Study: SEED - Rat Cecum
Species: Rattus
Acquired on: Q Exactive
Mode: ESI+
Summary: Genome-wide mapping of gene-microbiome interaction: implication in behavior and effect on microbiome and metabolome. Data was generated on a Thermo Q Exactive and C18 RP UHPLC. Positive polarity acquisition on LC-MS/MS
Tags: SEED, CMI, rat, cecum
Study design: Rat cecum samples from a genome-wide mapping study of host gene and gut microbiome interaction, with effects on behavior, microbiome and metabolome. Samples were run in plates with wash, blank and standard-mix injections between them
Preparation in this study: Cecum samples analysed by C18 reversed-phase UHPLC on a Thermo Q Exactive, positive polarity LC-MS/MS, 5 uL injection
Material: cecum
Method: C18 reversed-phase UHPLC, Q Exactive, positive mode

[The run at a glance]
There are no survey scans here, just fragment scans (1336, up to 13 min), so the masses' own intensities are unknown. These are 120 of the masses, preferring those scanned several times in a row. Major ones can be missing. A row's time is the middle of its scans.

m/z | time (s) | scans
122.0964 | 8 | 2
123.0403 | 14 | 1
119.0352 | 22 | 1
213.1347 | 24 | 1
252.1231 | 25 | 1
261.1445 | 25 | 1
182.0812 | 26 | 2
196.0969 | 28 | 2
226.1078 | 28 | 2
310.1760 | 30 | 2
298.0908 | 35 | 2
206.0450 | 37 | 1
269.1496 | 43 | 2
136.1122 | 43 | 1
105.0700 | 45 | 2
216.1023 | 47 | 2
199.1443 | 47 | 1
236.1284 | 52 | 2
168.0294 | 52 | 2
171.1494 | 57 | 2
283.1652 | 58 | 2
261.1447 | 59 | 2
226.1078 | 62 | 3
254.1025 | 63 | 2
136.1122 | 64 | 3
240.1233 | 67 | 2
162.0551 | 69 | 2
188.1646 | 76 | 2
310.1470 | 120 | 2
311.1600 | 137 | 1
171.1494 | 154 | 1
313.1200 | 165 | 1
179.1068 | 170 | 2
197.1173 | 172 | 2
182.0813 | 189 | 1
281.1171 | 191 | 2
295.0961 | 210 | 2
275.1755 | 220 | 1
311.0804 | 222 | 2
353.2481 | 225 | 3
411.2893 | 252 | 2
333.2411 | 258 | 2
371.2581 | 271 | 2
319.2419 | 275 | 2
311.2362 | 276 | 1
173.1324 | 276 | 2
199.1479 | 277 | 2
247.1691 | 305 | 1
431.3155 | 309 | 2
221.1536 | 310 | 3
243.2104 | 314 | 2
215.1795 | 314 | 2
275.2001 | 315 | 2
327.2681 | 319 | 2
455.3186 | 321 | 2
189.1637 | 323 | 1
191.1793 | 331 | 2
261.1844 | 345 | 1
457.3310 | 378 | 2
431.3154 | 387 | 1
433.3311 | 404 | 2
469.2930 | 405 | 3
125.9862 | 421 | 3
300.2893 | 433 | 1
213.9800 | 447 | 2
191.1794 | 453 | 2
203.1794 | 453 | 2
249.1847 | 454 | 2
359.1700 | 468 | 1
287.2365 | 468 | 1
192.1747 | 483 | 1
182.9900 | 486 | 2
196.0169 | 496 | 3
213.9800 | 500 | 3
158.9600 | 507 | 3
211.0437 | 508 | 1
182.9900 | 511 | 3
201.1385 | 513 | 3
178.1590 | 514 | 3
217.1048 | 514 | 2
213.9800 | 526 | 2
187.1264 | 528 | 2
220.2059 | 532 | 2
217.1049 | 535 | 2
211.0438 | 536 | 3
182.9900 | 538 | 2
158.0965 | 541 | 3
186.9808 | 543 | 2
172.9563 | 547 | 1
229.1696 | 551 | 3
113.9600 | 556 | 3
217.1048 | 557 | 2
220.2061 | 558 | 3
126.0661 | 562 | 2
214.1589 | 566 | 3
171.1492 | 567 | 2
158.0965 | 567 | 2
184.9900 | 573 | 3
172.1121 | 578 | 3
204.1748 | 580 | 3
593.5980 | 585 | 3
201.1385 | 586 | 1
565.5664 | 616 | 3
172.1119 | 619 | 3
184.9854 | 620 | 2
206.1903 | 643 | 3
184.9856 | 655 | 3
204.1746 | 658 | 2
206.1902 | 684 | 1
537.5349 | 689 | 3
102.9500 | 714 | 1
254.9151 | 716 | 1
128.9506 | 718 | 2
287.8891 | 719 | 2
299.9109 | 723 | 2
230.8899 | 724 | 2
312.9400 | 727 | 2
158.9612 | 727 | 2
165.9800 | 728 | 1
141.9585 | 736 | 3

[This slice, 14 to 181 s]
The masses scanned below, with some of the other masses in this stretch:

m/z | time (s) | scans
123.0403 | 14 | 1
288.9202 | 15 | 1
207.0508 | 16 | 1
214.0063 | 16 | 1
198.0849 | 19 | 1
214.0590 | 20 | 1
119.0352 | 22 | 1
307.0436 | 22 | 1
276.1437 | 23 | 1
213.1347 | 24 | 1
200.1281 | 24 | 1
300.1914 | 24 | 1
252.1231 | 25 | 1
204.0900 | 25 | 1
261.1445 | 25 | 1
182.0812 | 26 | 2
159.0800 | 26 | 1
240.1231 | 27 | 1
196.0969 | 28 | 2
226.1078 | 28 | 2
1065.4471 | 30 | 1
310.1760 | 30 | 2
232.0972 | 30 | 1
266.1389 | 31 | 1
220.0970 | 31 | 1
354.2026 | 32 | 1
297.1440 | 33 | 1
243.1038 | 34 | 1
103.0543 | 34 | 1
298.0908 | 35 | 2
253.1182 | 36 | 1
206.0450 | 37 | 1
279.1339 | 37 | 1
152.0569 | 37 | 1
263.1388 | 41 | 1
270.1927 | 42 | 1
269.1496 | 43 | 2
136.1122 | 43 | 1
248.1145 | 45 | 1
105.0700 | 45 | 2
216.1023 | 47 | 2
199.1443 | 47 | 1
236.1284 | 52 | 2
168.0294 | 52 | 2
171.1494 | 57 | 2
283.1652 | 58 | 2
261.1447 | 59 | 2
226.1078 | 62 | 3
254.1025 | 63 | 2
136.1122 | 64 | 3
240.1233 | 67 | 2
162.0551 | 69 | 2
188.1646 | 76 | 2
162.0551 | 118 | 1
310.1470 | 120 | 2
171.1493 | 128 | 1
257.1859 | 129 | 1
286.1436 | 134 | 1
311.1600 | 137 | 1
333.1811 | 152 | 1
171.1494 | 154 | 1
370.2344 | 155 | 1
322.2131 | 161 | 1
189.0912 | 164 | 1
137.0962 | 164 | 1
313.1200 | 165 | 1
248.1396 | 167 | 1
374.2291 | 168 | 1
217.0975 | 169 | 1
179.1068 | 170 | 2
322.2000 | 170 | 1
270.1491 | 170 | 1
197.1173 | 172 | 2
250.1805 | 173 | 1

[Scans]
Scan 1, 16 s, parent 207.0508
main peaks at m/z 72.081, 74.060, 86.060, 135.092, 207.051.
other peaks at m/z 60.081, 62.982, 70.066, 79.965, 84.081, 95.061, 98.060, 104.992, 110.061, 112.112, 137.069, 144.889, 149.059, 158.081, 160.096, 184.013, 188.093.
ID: Small ions: 86.060 C4H8NO+.

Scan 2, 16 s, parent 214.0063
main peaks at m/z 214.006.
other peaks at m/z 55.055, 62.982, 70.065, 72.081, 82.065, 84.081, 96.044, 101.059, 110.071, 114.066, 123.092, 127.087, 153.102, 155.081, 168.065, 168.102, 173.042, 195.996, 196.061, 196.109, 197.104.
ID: Neutral losses: H2O to 195.996.

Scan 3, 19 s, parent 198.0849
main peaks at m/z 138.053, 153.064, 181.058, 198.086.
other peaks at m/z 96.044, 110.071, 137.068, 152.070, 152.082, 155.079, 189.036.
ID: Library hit: Citrulline; C6H13N3O3; [M+Na]+; C(CCNC(N)=O)C(N)C(=O)O. Regioisomers cannot be ruled out by MS2. Belongs to Organic acids and derivatives > Carboxylic acids and derivatives.
Assigned peaks: m/z 198.086 C6H13N3NaO3+ precursor; m/z 181.058 C6H10N2NaO3+ (NH3 lost); m/z 155.079 C5H12N2NaO2+ (HNCO lost); m/z 153.064 C5H10N2NaO2+ (CH3NO lost); m/z 138.053 C5H9NNaO2+ (CH4N2O lost); m/z 137.068 C5H10N2NaO+ (CH3NO2 lost)

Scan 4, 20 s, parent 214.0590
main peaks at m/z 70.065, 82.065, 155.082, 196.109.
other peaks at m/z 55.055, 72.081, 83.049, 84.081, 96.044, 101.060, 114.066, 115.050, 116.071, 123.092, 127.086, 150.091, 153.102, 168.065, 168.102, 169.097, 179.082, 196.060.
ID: Elutes with scan 3, and together they fit one molecule, C6H13N3O3, as [M+Na]+ there and [M+K]+ here. So this ion is probably C6H13KN3O3+.
Assigned peaks: m/z 127.086 C6H11N2O+ (H2KNO2 lost); m/z 116.071 C5H10NO2+ (CH3KN2O lost); m/z 115.050 C4H7N2O2+ (C2H6KNO lost); m/z 114.066 C4H8N3O+ (C2H5KO2 lost); m/z 101.060 C5H9O2+; m/z 96.044 C5H6NO+; m/z 84.081 C5H10N+; m/z 83.049 C5H7O+; m/z 82.065 C5H8N+; m/z 72.081 C4H10N+; m/z 70.065 C4H8N+; m/z 55.055 C4H7+
Candidates for C6H13N3O3 [M+K]+, with the chance of each: Citrulline, NC(=O)NCCCC(N)C(=O)O: 18%; something else: 82%

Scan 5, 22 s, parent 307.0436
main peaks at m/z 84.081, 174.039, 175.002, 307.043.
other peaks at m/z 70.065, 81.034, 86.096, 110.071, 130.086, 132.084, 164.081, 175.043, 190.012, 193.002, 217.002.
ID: [M+K]+ of C10H12N4O5, probably Inosine, O=c1nc[nH]c2c1ncn2C1OC(CO)C(O)C1O. (p = 0.83).
Assigned peaks: m/z 307.043 C10H12KN4O5+ precursor; m/z 217.002 C8H6KN2O3+ (C2H6N2O2 lost); m/z 193.002 C6H6KN2O3+; m/z 190.012 C4H9KNO5+; m/z 174.039 C4H6N4O4+•; m/z 164.081 C8H10N3O+; m/z 110.071 C5H8N3+; m/z 84.081 C5H10N+; m/z 81.034 C5H5O+; m/z 70.065 C4H8N+

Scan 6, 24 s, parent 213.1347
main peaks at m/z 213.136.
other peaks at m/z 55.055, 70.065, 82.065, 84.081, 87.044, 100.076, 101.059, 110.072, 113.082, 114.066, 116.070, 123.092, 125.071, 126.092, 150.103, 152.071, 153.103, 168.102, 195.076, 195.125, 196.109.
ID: Ion formula C9H17N4O2+; adduct and structure open. (p = 0.98).
Assigned peaks: m/z 213.136 C9H17N4O2+ precursor; m/z 153.103 C8H13N2O+ (CH4N2O lost); m/z 152.071 C8H10NO2+ (CH7N3 lost); m/z 150.103 C8H12N3+ (CH5NO2 lost); m/z 126.092 C7H12NO+ (C2H5N3O lost); m/z 125.071 C6H9N2O+ (C3H8N2O lost); m/z 123.092 C7H11N2+ (C2H6N2O2 lost); m/z 116.070 C5H10NO2+ (C4H7N3 lost); m/z 114.066 C4H8N3O+ (C5H9NO lost); m/z 113.082 C4H9N4+; m/z 110.072 C5H8N3+; m/z 101.059 C5H9O2+; m/z 100.076 C5H10NO+; m/z 87.044 C4H7O2+; m/z 84.081 C5H10N+; m/z 82.065 C5H8N+; m/z 70.065 C4H8N+; m/z 55.055 C4H7+

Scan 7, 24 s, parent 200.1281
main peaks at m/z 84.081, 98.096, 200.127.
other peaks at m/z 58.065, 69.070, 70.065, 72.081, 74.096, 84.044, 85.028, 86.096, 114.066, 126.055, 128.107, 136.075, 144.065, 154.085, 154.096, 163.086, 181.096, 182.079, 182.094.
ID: Candidate ion formulas, none certain: C10H18NO3+ 0.90. If C10H18NO3+: fragment formulas: 144.065 C6H10NO3+, 136.075 C8H10NO+, 128.107 C7H14NO+, 126.055 C6H8NO2+, 98.096 C6H12N+, 86.096 C5H12N+, 85.028 C4H5O2+, 84.081 C5H10N+, 84.044 C4H6NO+, 74.096 C4H12N+, 72.081 C4H10N+, 70.065 C4H8N+, 69.070 C5H9+, 58.065 C3H8N+. Neutral losses: C2H6O to 154.085, C4H8 to 144.065.

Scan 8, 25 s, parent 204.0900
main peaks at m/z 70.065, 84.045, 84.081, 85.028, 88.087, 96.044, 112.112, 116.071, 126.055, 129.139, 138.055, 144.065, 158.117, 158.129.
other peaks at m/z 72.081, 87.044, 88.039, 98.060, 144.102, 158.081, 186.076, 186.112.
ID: Small ions: 138.055 C7H8NO2+, 112.112 C7H14N+, 98.060 C5H8NO+, 96.044 C5H6NO+, 88.087 C3H10N3+, 84.081 C5H10N+, 84.045 C4H6NO+, 72.081 C4H10N+, 70.065 C4H8N+. Possible markers: 84.081 (lysine or pipecolate immonium), 84.045 (glutamate or glutamine fragment), 70.065 (proline immonium).

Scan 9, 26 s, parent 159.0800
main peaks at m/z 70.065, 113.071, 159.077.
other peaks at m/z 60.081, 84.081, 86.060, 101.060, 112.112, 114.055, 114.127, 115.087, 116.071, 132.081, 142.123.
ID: Small ions: 112.112 C7H14N+.

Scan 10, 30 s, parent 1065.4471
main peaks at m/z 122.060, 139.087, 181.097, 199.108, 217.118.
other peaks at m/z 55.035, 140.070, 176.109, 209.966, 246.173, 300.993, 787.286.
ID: Small ions: 140.070 C7H10NO2+, 139.087 C7H11N2O+, 122.060 C7H8NO+.

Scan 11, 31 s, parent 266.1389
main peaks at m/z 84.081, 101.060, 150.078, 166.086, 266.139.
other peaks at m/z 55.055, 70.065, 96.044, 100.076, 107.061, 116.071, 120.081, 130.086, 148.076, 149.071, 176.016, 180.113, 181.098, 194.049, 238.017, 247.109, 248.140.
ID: Ion formula C14H20NO4+; adduct and structure open. (p = 0.99).
Assigned peaks: m/z 266.139 C14H20NO4+ precursor; m/z 166.086 C9H12NO2+; m/z 148.076 C9H10NO+; m/z 130.086 C6H12NO2+; m/z 120.081 C8H10N+; m/z 116.071 C5H10NO2+; m/z 101.060 C5H9O2+; m/z 100.076 C5H10NO+; m/z 96.044 C5H6NO+; m/z 84.081 C5H10N+; m/z 70.065 C4H8N+; m/z 55.055 C4H7+

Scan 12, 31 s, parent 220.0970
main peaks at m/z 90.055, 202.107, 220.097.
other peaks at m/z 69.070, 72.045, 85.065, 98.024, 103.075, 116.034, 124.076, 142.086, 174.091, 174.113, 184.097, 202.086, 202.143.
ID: Best ion formula, uncertain: C12H14NO3+. (p = 0.71).
Assigned peaks: m/z 220.097 C12H14NO3+ precursor; m/z 202.086 C12H12NO2+ (H2O lost); m/z 174.091 C11H12NO+ (CH2O2 lost); m/z 124.076 C7H10NO+ (C5H4O2 lost); m/z 116.034 C4H6NO3+; m/z 98.024 C4H4NO2+; m/z 90.055 C3H8NO2+; m/z 85.065 C5H9O+; m/z 72.045 C3H6NO+; m/z 69.070 C5H9+

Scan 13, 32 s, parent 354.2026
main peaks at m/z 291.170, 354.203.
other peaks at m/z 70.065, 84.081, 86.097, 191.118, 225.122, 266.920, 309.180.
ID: Best ion formula, uncertain: C17H28N3O5+. (p = 0.64).
Assigned peaks: m/z 354.203 C17H28N3O5+ precursor; m/z 309.180 C16H25N2O4+ (CH3NO lost); m/z 291.170 C16H23N2O3+ (CH5NO2 lost); m/z 191.118 C11H15N2O+; m/z 86.097 C5H12N+; m/z 84.081 C5H10N+; m/z 70.065 C4H8N+

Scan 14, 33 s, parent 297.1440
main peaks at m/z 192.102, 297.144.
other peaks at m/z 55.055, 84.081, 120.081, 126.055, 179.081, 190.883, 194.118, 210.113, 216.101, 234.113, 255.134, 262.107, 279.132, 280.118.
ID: Ion formula C14H21N2O5+; adduct and structure open. A better scan would help confirm this. (p = 0.97).
Assigned peaks: m/z 297.144 C14H21N2O5+ precursor; m/z 280.118 C14H18NO5+ (NH3 lost); m/z 262.107 C14H16NO4+ (H2O + NH3 lost); m/z 255.134 C12H19N2O4+ (C2H2O lost); m/z 234.113 C13H16NO3+ (CH5NO2 lost); m/z 216.101 C13H14NO2+; m/z 210.113 C11H16NO3+ (C3H5NO2 lost); m/z 194.118 C11H16NO2+; m/z 192.102 C11H14NO2+; m/z 179.081 C9H11N2O2+; m/z 126.055 C6H8NO2+; m/z 120.081 C8H10N+; m/z 84.081 C5H10N+; m/z 55.055 C4H7+

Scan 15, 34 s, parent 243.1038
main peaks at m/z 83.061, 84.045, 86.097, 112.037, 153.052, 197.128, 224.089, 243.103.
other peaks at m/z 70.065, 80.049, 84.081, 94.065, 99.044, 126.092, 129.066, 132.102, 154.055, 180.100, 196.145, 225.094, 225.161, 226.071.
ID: Small ions: 99.044 C5H7O2+.

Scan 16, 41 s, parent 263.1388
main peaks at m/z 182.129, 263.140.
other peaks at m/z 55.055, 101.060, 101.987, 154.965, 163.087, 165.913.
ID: Best ion formula, uncertain: C14H19N2O3+. A better scan would help confirm this. (p = 0.88).
Assigned peaks: m/z 263.140 C14H19N2O3+ precursor; m/z 163.087 C9H11N2O+; m/z 101.060 C5H9O2+; m/z 55.055 C4H7+

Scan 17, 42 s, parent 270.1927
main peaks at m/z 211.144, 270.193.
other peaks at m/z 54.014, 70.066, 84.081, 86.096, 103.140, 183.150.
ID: [M+H]+ of C12H23N5O2; a weak lead is cyclo(L-Leu-Arg), CC(C)CC1NC(=O)C(CCCNC(=N)N)NC1=O or something close to it. (p = 0.51). Likely class: Carboxylic acids and derivatives.
Assigned peaks: m/z 270.193 C12H24N5O2+ precursor; m/z 211.144 C11H19N2O2+ (CH5N3 lost); m/z 86.096 C5H12N+; m/z 84.081 C5H10N+; m/z 70.066 C4H8N+
Candidates for C12H23N5O2 [M+H]+, with the chance of each: cyclo(L-Leu-Arg), CC(C)CC1NC(=O)C(CCCNC(=N)N)NC1=O: 44%; CCC(C)C1NC(=O)C(CCCNC(=N)N)NC1=O (in silico): 7%; something else: 49%

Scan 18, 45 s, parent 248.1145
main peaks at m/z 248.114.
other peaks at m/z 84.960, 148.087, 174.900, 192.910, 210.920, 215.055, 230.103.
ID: Best ion formula, uncertain: C11H14N5O2+. A better scan would help confirm this.

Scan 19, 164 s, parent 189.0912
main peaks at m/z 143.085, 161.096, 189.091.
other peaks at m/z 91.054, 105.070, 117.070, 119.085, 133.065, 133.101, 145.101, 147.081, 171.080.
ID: Ion formula C12H13O2+; adduct and structure open. (p = 1.00).
Assigned peaks: m/z 189.091 C12H13O2+ precursor; m/z 171.080 C12H11O+ (H2O lost); m/z 161.096 C11H13O+ (CO lost); m/z 147.081 C10H11O+ (C2H2O lost); m/z 145.101 C11H13+ (CO2 lost); m/z 143.085 C11H11+ (CH2O2 lost); m/z 133.101 C10H13+ (C2O2 lost); m/z 133.065 C9H9O+ (C3H4O lost); m/z 119.085 C9H11+ (C3H2O2 lost); m/z 117.070 C9H9+ (C3H4O2 lost); m/z 105.070 C8H9+ (C4H4O2 lost); m/z 91.054 C7H7+ (C5H6O2 lost)

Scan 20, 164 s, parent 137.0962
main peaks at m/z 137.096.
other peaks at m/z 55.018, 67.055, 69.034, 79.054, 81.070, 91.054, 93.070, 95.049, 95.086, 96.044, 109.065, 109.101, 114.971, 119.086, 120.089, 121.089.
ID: Ion formula C9H13O+; adduct and structure open. (p = 1.00).
Assigned peaks: m/z 137.096 C9H13O+ precursor; m/z 119.086 C9H11+ (H2O lost); m/z 109.101 C8H13+ (CO lost); m/z 109.065 C7H9O+ (C2H4 lost); m/z 95.086 C7H11+ (C2H2O lost); m/z 95.049 C6H7O+ (C3H6 lost); m/z 93.070 C7H9+ (C2H4O lost); m/z 91.054 C7H7+ (C2H6O lost); m/z 81.070 C6H9+ (C3H4O lost); m/z 79.054 C6H7+ (C3H6O lost); m/z 69.034 C4H5O+ (C5H8 lost); m/z 67.055 C5H7+ (C4H6O lost); m/z 55.018 C3H3O+ (C6H10 lost)

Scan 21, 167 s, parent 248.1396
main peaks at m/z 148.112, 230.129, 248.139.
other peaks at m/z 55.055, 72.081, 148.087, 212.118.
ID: Likely formula C13H17N3O2 ([M+H]+, ion C13H18N3O2+). (p = 0.72).
Assigned peaks: m/z 248.139 C13H18N3O2+ precursor; m/z 230.129 C13H16N3O+ (H2O lost); m/z 212.118 C13H14N3+ (2 H2O lost); m/z 148.112 C10H14N+; m/z 148.087 C8H10N3+; m/z 72.081 C4H10N+; m/z 55.055 C4H7+
Candidates for C13H17N3O2 [M+H]+, with the chance of each: OC12ONC(c3ccccn3)C1N1CCC2CC1: 6%; 5-[(3-cyano-4,6-dimethyl-2-pyridinyl)amino]pentanoic acid, Cc1cc(C)c(C#N)c(NCCCCC(=O)O)n1: 4%; something else: 90%

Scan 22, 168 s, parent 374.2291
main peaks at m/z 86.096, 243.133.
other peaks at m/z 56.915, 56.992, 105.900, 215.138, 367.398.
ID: Likely formula C17H31N3O6 ([M+H]+, ion C17H32N3O6+). (p = 0.93).
Assigned peaks: m/z 243.133 C11H19N2O4+; m/z 215.138 C10H19N2O3+; m/z 86.096 C5H12N+

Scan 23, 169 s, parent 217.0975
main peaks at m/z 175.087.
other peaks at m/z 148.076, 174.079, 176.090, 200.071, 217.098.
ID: Level 4: C12H13N2O2+.
Assigned peaks: m/z 217.098 C12H13N2O2+ precursor; m/z 200.071 C12H10NO2+ (NH3 lost); m/z 175.087 C10H11N2O+ (C2H2O lost); m/z 148.076 C9H10NO+ (C3H3NO lost)

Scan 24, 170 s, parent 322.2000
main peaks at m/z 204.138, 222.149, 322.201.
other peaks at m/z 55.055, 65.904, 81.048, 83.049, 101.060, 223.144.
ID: Ion formula C18H28NO4+; adduct and structure open. (p = 1.00).
Assigned peaks: m/z 322.201 C18H28NO4+ precursor; m/z 222.149 C13H20NO2+; m/z 204.138 C13H18NO+; m/z 101.060 C5H9O2+; m/z 83.049 C5H7O+; m/z 55.055 C4H7+

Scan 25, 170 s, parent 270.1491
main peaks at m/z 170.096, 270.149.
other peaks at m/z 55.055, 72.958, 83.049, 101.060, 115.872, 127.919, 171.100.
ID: Likely formula C17H20NO2 ([M]+, ion C17H20NO2+). (p = 0.78).
Assigned peaks: m/z 270.149 C17H20NO2+ precursor; m/z 170.096 C12H12N+; m/z 101.060 C5H9O2+; m/z 83.049 C5H7O+; m/z 55.055 C4H7+
Candidates for C17H20NO2 [M]+, with the chance of each: O=C(O)CCCC[n+]1ccc(Cc2ccccc2)cc1 (in silico): 9%; O=C(O)CCCC[n+]1cccc(Cc2ccccc2)c1 (in silico): 8%; something else: 83%

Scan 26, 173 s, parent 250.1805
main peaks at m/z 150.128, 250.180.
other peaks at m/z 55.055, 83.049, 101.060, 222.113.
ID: Ion formula C15H24NO2+; adduct and structure open. (p = 1.00).
Assigned peaks: m/z 250.180 C15H24NO2+ precursor; m/z 150.128 C10H16N+; m/z 101.060 C5H9O2+; m/z 83.049 C5H7O+; m/z 55.055 C4H7+

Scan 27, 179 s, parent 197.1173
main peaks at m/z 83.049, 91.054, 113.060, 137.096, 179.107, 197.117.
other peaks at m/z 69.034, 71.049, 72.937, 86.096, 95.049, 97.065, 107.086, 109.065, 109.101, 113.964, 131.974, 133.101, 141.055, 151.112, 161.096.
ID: Ion formula C11H17O3+; adduct and structure open. (p = 0.99).
Assigned peaks: m/z 197.117 C11H17O3+ precursor; m/z 179.107 C11H15O2+ (H2O lost); m/z 161.096 C11H13O+ (2 H2O lost); m/z 151.112 C10H15O+ (CH2O2 lost); m/z 141.055 C7H9O3+ (C4H8 lost); m/z 137.096 C9H13O+ (C2H4O2 lost); m/z 133.101 C10H13+ (CH2O2 + H2O lost); m/z 113.060 C6H9O2+ (C5H8O lost); m/z 109.101 C8H13+ (C3H4O3 lost); m/z 109.065 C7H9O+ (C4H8O2 lost); m/z 107.086 C8H11+ (C3H6O3 lost); m/z 97.065 C6H9O+; m/z 95.049 C6H7O+; m/z 91.054 C7H7+; m/z 83.049 C5H7O+; m/z 71.049 C4H7O+; m/z 69.034 C4H5O+

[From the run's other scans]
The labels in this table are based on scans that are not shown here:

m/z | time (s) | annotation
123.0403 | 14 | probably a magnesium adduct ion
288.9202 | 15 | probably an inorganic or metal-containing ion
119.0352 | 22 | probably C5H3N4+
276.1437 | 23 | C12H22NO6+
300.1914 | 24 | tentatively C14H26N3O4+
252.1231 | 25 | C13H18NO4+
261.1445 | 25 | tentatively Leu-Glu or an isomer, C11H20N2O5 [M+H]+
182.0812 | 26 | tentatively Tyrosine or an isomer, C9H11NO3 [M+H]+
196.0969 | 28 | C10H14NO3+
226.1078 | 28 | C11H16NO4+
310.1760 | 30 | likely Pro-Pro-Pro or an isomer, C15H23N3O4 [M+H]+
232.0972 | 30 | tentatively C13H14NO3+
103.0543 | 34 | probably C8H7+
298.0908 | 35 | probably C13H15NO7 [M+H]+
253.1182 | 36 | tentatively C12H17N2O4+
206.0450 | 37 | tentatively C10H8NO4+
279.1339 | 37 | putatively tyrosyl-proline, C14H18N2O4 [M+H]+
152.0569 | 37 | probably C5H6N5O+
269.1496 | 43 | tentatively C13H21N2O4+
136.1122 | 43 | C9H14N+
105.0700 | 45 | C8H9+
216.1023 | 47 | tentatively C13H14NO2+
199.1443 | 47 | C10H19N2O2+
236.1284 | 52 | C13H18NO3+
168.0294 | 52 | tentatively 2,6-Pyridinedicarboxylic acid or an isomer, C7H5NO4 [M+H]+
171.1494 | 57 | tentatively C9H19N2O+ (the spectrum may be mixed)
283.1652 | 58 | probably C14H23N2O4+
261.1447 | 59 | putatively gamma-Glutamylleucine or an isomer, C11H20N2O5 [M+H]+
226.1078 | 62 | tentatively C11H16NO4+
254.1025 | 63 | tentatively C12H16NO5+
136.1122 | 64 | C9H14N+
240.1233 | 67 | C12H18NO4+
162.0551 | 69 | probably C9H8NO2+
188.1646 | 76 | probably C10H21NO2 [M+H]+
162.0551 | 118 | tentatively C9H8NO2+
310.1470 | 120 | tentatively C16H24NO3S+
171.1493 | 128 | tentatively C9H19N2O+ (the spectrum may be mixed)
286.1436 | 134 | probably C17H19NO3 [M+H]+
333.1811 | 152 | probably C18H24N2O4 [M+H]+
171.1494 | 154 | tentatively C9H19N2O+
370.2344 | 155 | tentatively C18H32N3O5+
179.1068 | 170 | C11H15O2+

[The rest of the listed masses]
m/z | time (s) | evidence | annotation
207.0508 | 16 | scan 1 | not assigned
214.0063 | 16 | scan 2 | not assigned
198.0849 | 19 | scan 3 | putatively Citrulline, C6H13N3O3 [M+Na]+
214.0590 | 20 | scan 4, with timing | probably [M+K]+ of the molecule that gives 198.0849 (putatively Citrulline)
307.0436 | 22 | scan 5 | likely Inosine, C10H12N4O5 [M+K]+
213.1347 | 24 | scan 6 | C9H17N4O2+
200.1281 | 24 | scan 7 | not assigned
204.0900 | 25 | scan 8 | not assigned
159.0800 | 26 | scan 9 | not assigned
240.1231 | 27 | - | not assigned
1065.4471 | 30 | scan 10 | not assigned
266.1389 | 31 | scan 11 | C14H20NO4+
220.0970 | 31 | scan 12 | tentatively C12H14NO3+
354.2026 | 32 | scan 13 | tentatively C17H28N3O5+
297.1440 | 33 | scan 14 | probably C14H21N2O5+
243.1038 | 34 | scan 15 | not assigned
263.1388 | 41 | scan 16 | tentatively C14H19N2O3+
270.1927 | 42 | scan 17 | tentatively cyclo(L-Leu-Arg) or an isomer, C12H23N5O2 [M+H]+
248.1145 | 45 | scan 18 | tentatively C11H14N5O2+
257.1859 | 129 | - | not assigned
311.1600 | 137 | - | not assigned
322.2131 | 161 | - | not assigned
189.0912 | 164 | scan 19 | C12H13O2+
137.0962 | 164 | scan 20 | C9H13O+
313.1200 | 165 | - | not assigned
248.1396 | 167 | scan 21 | probably C13H17N3O2 [M+H]+
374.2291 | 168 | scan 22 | probably C17H31N3O6 [M+H]+
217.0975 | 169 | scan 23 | C12H13N2O2+
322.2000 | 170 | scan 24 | C18H28NO4+
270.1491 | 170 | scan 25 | probably C17H20NO2 [M]+
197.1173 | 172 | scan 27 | C11H17O3+
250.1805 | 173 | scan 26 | C15H24NO2+

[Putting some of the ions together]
- At 19 s, 2 masses probably come from one molecule, putatively Citrulline (C6H13N3O3): 198.0849 [M+Na]+ and 214.0590 [M+K]+.